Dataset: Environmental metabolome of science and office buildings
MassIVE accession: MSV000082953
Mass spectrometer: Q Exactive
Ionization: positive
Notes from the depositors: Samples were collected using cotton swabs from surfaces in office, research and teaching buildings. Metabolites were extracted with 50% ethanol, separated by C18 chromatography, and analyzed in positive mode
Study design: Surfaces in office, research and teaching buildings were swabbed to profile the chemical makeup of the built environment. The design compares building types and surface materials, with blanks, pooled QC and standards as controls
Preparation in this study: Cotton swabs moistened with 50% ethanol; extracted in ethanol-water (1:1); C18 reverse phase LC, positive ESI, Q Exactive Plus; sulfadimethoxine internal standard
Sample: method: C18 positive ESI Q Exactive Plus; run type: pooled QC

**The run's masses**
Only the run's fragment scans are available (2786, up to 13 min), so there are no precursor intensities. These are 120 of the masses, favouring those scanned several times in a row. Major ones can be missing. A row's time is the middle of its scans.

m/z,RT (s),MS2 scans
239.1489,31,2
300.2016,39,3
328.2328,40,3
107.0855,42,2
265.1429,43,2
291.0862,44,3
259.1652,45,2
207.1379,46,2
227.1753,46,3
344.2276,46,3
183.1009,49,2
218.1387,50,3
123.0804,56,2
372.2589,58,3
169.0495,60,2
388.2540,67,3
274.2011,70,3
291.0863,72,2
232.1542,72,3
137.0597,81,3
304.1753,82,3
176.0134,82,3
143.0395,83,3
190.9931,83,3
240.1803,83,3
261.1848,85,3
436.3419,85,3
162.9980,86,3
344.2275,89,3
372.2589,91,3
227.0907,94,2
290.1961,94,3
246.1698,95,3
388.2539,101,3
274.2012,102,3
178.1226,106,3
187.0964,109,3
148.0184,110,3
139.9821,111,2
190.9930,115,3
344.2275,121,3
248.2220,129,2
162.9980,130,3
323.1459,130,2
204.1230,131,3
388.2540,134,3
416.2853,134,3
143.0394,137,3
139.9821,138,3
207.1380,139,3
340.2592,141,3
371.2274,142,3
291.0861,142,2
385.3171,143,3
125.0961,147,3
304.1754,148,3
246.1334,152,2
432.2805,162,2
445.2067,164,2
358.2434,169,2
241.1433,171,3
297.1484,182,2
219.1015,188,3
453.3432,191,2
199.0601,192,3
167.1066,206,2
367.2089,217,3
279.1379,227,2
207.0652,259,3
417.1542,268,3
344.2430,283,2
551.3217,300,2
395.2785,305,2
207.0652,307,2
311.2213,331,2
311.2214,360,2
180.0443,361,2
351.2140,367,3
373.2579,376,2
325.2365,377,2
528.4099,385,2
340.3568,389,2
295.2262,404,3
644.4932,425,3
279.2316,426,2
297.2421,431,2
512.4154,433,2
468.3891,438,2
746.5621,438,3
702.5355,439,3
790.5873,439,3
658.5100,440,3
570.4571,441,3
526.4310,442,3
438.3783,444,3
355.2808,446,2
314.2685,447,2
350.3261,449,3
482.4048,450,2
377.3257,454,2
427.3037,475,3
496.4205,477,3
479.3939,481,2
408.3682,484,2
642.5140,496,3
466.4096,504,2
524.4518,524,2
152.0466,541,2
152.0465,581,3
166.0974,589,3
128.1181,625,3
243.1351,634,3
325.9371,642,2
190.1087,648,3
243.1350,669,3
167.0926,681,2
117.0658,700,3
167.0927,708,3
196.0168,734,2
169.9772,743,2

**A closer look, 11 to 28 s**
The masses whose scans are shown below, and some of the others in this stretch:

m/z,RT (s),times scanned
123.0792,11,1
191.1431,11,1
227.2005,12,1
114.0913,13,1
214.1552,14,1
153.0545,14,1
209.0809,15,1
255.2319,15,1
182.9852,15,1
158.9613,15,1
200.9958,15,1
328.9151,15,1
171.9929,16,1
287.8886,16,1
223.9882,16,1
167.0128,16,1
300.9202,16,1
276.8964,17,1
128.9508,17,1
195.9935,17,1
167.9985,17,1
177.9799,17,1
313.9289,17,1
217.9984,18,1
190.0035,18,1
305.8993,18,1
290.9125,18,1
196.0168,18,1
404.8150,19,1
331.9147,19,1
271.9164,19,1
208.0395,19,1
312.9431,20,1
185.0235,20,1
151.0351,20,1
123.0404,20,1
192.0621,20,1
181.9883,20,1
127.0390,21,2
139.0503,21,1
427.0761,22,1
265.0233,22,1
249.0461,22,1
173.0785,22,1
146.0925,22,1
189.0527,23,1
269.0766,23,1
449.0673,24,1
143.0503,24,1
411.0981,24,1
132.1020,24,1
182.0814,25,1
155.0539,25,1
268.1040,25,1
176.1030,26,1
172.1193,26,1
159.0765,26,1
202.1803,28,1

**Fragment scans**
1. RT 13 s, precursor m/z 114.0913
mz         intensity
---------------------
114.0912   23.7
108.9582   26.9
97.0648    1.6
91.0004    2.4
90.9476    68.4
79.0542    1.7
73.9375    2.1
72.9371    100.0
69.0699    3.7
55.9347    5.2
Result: Tentative composition C6H12NO+. Some main peaks are unassigned, so the spectrum may be mixed.

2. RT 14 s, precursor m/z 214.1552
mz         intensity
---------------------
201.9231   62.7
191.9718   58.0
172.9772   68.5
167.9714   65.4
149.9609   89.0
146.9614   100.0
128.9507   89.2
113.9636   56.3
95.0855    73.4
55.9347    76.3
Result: Low-mass fragments fit 95.0855 C7H11+.

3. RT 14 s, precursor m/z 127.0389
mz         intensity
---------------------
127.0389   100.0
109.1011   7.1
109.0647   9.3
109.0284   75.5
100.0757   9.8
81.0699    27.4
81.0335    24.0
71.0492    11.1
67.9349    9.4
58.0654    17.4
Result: Composition C6H7O3+; not identified further. Confidence 1.00.
Annotated peaks:
  71.0492: C4H7O+ (loss of C2O2)
  81.0335: C5H5O+ (loss of CH2O2)
  109.0284: C6H5O2+ (loss of H2O)
  127.0389: C6H7O3+ (precursor)

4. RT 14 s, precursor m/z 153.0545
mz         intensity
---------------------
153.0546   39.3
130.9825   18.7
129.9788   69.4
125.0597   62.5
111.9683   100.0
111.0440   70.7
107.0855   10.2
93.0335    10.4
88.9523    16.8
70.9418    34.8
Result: Composition C8H9O3+; not identified further. Some main peaks are unassigned, so the spectrum may be mixed.

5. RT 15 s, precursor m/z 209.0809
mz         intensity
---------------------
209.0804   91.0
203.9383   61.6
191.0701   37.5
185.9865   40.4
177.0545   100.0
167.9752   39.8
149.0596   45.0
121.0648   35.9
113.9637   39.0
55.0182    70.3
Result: Composition C11H13O4+; not identified further. Confidence 0.99.
Annotated peaks:
  55.0182: C3H3O+
  121.0648: C8H9O+ (loss of C3H4O3)
  149.0596: C9H9O2+ (loss of C2H4O2)
  177.0545: C10H9O3+ (loss of CH4O)
  191.0701: C11H11O3+ (loss of H2O)
  209.0804: C11H13O4+ (precursor)
Ranked candidates:
  Genipin, COC(=O)C1=COC(O)C2C(CO)=CCC12 as [M+H-H2O]+ 0.26
  COC(=O)C1=COC2OCC3=CCC1C32 as [M+H]+ 0.11
  not listed 0.63

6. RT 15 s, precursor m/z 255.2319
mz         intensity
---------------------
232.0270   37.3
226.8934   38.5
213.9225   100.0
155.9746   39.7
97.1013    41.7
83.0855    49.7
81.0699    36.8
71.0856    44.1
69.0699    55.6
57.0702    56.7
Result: Composition C16H31O2+; not identified further. Confidence 0.99.
Annotated peaks:
  57.0702: C4H9+
  69.0699: C5H9+
  71.0856: C5H11+
  81.0699: C6H9+
  83.0855: C6H11+
  97.1013: C7H13+

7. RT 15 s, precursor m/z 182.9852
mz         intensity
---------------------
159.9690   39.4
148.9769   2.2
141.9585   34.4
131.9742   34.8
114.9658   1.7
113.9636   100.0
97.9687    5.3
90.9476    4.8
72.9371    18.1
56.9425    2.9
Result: Likely inorganic or metal-containing ion. Confidence 0.80.

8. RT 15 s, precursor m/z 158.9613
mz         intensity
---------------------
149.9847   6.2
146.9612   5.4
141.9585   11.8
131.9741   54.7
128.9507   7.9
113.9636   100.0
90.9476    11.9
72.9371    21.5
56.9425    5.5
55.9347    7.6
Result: Likely salt cluster ion. Confidence 0.80.

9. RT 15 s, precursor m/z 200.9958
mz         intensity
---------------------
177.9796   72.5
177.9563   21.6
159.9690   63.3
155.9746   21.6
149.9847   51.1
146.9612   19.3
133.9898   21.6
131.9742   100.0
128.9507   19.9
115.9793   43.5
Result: Likely inorganic or metal-containing ion. Confidence 0.80.

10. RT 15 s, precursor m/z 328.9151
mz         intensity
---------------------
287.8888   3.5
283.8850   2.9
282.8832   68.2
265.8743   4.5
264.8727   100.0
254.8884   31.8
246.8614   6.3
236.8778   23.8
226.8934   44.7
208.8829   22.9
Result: Likely inorganic or metal-containing ion. Confidence 0.80.

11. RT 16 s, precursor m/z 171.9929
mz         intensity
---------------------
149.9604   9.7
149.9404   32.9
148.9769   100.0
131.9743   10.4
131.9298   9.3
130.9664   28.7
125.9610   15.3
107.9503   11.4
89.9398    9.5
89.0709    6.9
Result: Likely inorganic or metal-containing ion. Confidence 0.80.

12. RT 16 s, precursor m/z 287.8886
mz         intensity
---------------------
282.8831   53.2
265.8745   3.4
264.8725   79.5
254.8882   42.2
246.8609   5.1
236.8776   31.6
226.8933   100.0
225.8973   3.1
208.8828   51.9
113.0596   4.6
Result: Likely inorganic or metal-containing ion. Confidence 0.80.

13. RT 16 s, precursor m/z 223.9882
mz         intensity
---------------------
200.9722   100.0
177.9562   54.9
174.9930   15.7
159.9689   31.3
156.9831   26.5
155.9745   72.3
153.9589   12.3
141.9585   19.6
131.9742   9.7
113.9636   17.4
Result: Likely inorganic or metal-containing ion. Confidence 0.80.

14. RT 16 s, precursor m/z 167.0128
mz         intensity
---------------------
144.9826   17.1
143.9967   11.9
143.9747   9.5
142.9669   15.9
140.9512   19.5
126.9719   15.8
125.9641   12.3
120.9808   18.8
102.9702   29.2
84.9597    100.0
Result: Likely inorganic or metal-containing ion. Confidence 0.80.

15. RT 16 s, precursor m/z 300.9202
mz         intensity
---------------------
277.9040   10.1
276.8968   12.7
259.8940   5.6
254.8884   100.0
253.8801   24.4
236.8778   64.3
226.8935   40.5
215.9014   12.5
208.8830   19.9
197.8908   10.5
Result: Likely inorganic or metal-containing ion. Confidence 0.80.

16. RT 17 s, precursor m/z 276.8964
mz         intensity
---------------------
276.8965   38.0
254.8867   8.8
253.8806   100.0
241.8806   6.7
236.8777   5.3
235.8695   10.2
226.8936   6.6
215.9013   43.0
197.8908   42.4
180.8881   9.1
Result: Likely inorganic or metal-containing ion. Confidence 0.80.

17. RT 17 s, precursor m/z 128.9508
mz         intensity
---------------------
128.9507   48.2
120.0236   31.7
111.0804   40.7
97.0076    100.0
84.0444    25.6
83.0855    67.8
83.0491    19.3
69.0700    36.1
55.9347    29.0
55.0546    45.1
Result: Tentative composition C2H3Cl2O2+. The call may need more than this one scan. Some main peaks are unassigned, so the spectrum may be mixed.

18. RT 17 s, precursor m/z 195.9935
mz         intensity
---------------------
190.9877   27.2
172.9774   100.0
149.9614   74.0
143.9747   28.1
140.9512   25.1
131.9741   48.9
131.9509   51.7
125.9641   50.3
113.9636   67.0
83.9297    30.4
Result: Likely inorganic or metal-containing ion. Confidence 0.80.

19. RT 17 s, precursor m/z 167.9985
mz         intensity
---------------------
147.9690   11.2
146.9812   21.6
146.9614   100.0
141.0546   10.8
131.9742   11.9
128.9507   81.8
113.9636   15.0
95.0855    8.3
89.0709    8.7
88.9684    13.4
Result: Not annotated.

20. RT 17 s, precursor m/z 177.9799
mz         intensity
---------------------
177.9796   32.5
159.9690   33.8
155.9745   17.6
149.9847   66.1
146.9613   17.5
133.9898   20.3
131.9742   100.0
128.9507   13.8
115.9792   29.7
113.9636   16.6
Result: Likely inorganic or metal-containing ion. Confidence 0.80.

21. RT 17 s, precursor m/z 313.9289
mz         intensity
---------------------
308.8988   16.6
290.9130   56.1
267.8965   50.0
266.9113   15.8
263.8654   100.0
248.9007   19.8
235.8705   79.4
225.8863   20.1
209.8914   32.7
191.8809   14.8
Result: Likely inorganic or metal-containing ion. Confidence 0.80.

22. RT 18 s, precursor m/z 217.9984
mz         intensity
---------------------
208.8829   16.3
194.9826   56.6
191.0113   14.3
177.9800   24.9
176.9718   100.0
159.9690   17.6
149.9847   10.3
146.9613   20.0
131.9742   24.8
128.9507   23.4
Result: Likely inorganic or metal-containing ion. This scan alone may not settle the call. Confidence 0.78.

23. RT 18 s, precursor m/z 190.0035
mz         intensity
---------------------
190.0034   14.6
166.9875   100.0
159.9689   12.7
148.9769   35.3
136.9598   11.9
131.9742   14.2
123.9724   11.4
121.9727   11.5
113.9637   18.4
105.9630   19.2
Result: Likely inorganic or metal-containing ion. Confidence 0.65.

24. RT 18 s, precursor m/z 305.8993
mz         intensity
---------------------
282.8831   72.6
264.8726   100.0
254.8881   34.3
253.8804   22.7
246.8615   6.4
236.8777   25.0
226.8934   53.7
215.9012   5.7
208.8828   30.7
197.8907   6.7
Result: Likely inorganic or metal-containing ion. Confidence 0.80.

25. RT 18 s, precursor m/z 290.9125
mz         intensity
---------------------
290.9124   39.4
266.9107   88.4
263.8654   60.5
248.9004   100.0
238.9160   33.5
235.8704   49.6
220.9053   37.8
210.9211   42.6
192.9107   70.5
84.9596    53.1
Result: Likely inorganic or metal-containing ion. Confidence 0.80.

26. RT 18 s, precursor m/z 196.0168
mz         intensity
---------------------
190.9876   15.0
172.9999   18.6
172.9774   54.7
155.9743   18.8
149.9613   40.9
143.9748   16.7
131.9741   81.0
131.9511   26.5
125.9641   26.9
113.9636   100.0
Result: Likely inorganic or metal-containing ion. Confidence 0.80.

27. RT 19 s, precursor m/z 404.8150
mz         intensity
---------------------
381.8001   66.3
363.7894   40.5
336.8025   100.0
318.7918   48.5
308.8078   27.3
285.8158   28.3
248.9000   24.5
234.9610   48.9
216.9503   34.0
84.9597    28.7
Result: Likely inorganic or metal-containing ion. Confidence 0.65.

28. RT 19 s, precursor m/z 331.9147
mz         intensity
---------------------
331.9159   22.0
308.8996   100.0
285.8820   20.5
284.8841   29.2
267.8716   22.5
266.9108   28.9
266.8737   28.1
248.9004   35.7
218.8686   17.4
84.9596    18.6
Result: Likely inorganic or metal-containing ion. Confidence 0.65.

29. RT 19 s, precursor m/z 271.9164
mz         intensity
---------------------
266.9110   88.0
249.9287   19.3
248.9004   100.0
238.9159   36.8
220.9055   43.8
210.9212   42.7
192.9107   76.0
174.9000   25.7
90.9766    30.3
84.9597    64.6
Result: Likely inorganic or metal-containing ion. Confidence 0.80.

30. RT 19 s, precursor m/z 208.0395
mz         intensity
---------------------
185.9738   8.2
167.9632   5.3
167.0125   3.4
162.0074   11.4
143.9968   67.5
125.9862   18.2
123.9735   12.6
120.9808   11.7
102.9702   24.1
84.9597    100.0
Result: Probably not a sample metabolite as such: calcium adduct ion, CaC7H10N3O2+. Confidence 0.80.

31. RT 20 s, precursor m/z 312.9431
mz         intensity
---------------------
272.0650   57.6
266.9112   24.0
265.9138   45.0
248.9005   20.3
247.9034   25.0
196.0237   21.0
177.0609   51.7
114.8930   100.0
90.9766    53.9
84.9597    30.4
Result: Unassigned.

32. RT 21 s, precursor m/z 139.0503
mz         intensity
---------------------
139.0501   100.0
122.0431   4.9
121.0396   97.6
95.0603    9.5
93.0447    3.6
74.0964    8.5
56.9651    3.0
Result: Urocanic acid, O=C(O)C=Cc1cnc[nH]1; C6H6N2O2, [M+H]+. No standard was run. Confidence 0.91. Class: Azoles.
Annotated peaks:
  95.0603: C5H7N2+ (loss of CO2)
  121.0396: C6H5N2O+ (loss of H2O)
  139.0501: C6H7N2O2+ (precursor)
Ranked candidates for C6H6N2O2 [M+H]+:
  Urocanic acid, O=C(O)C=Cc1cnc[nH]1 0.91
  2-(1H-pyrimidin-6-ylidene)acetic acid, O=C(O)C=C1C=CN=CN1 0.04
  not listed 0.05

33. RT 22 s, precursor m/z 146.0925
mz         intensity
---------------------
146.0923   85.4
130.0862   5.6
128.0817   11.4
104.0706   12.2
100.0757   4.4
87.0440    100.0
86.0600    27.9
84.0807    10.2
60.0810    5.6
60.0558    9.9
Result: [M+H]+ of 4-guanidinobutanoic acid (C5H11N3O2); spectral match. NC(N)=NCCCC(=O)O. (Carboxylic acids and derivatives).
Annotated peaks:
  60.0810: C3H10N+ (loss of C2H2N2O2)
  86.0600: C4H8NO+ (loss of CH4N2O)
  87.0440: C4H7O2+ from *CCCC(=O)O
  104.0706: C4H10NO2+ (loss of CH2N2)
  128.0817: C5H10N3O+ (loss of H2O)
  146.0923: C5H12N3O2+ (precursor)

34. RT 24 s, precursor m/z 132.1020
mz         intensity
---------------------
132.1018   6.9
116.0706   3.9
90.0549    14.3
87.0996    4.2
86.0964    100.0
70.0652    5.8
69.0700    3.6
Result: C6H14NO2+; most likely C6H13NO2 as [M+H]+. No structure assigned. Confidence 0.99. Class: Carboxylic acids and derivatives.
Annotated peaks:
  70.0652: C4H8N+ (loss of C2H6O2)
  86.0964: C5H12N+ (loss of CH2O2)
  90.0549: C3H8NO2+ (loss of C3H6)
  132.1018: C6H14NO2+ (precursor)
Ranked candidates for C6H13NO2 [M+H]+:
  2-(propylamino)propanoic acid, CCCNC(C)C(=O)O 0.10
  Leucine, CC(C)CC(N)C(=O)O 0.09
  not listed 0.81

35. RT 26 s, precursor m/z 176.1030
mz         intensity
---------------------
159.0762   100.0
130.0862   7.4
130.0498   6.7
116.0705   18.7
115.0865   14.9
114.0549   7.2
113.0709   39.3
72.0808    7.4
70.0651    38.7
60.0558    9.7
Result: Level 3: C6H13N3O3 | [M+H]+ | Citrulline or isomer | C(N)(=O)NCCCC(N)C(=O)O. (Carboxylic acids and derivatives).
Annotated peaks:
  70.0651: C4H8N+
  113.0709: C5H9N2O+ (loss of CH5NO2)
  114.0549: C5H8NO2+ (loss of CH6N2O)
  115.0865: C5H11N2O+ (loss of CH3NO2)
  116.0705: C5H10NO2+ (loss of CH4N2O)
  159.0762: C6H11N2O3+ (loss of NH3)

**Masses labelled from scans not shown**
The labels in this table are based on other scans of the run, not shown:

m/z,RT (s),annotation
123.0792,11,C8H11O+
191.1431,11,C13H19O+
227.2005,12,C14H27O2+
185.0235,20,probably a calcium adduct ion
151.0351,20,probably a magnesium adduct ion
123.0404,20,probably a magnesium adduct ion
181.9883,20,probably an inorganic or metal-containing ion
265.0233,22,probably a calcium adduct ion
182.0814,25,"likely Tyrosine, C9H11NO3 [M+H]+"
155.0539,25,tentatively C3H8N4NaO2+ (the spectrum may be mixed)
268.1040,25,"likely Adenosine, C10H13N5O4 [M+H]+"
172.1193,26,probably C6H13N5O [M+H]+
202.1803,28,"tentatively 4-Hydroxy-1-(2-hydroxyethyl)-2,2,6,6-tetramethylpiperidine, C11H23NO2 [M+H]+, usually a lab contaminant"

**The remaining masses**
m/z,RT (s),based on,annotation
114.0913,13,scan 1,tentatively C6H12NO+ (the spectrum may be mixed)
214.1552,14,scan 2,unassigned
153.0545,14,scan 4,probably C8H9O3+ (the spectrum may be mixed)
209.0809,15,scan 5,C11H13O4+
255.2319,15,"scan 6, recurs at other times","C16H31O2+ (perhaps background, or a peak's tail)"
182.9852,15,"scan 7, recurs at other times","probably an inorganic or metal-containing ion (perhaps background, or a peak's tail)"
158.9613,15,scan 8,probably a salt cluster ion
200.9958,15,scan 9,probably an inorganic or metal-containing ion
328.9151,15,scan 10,probably an inorganic or metal-containing ion
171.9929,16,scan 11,probably an inorganic or metal-containing ion
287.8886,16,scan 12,probably an inorganic or metal-containing ion
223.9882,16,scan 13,probably an inorganic or metal-containing ion
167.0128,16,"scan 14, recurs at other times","probably an inorganic or metal-containing ion (perhaps background, or a peak's tail)"
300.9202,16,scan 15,probably an inorganic or metal-containing ion
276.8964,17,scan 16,probably an inorganic or metal-containing ion
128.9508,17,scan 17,tentatively C2H3Cl2O2+ (the spectrum may be mixed)
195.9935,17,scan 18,probably an inorganic or metal-containing ion
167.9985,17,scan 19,unassigned
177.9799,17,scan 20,probably an inorganic or metal-containing ion
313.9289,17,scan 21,probably an inorganic or metal-containing ion
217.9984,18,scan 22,probably an inorganic or metal-containing ion
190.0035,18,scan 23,probably an inorganic or metal-containing ion
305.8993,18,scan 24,probably an inorganic or metal-containing ion
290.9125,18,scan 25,probably an inorganic or metal-containing ion
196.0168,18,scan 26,probably an inorganic or metal-containing ion
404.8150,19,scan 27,probably an inorganic or metal-containing ion
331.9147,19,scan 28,probably an inorganic or metal-containing ion
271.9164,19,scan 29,probably an inorganic or metal-containing ion
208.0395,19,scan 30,probably a calcium adduct ion
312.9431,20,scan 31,unassigned
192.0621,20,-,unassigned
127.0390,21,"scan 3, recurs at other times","C6H7O3+ (perhaps background, or a peak's tail)"
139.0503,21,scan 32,"Urocanic acid, C6H6N2O2 [M+H]+"
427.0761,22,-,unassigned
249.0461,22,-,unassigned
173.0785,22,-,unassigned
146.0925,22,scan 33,"putatively 4-guanidinobutanoic acid, C5H11N3O2 [M+H]+"
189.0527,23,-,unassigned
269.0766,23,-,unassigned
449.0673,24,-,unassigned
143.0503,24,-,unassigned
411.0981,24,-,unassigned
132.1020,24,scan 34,probably C6H13NO2 [M+H]+
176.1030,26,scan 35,"tentatively Citrulline or an isomer, C6H13N3O3 [M+H]+"
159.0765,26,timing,probably [M+H-NH3]+ of the molecule that gives 176.1030 (tentatively Citrulline or an isomer)

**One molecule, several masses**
- At 26 s, 2 masses probably come from one molecule, tentatively Citrulline or an isomer (C6H13N3O3): 176.1030 [M+H]+ and 159.0765 [M+H-NH3]+.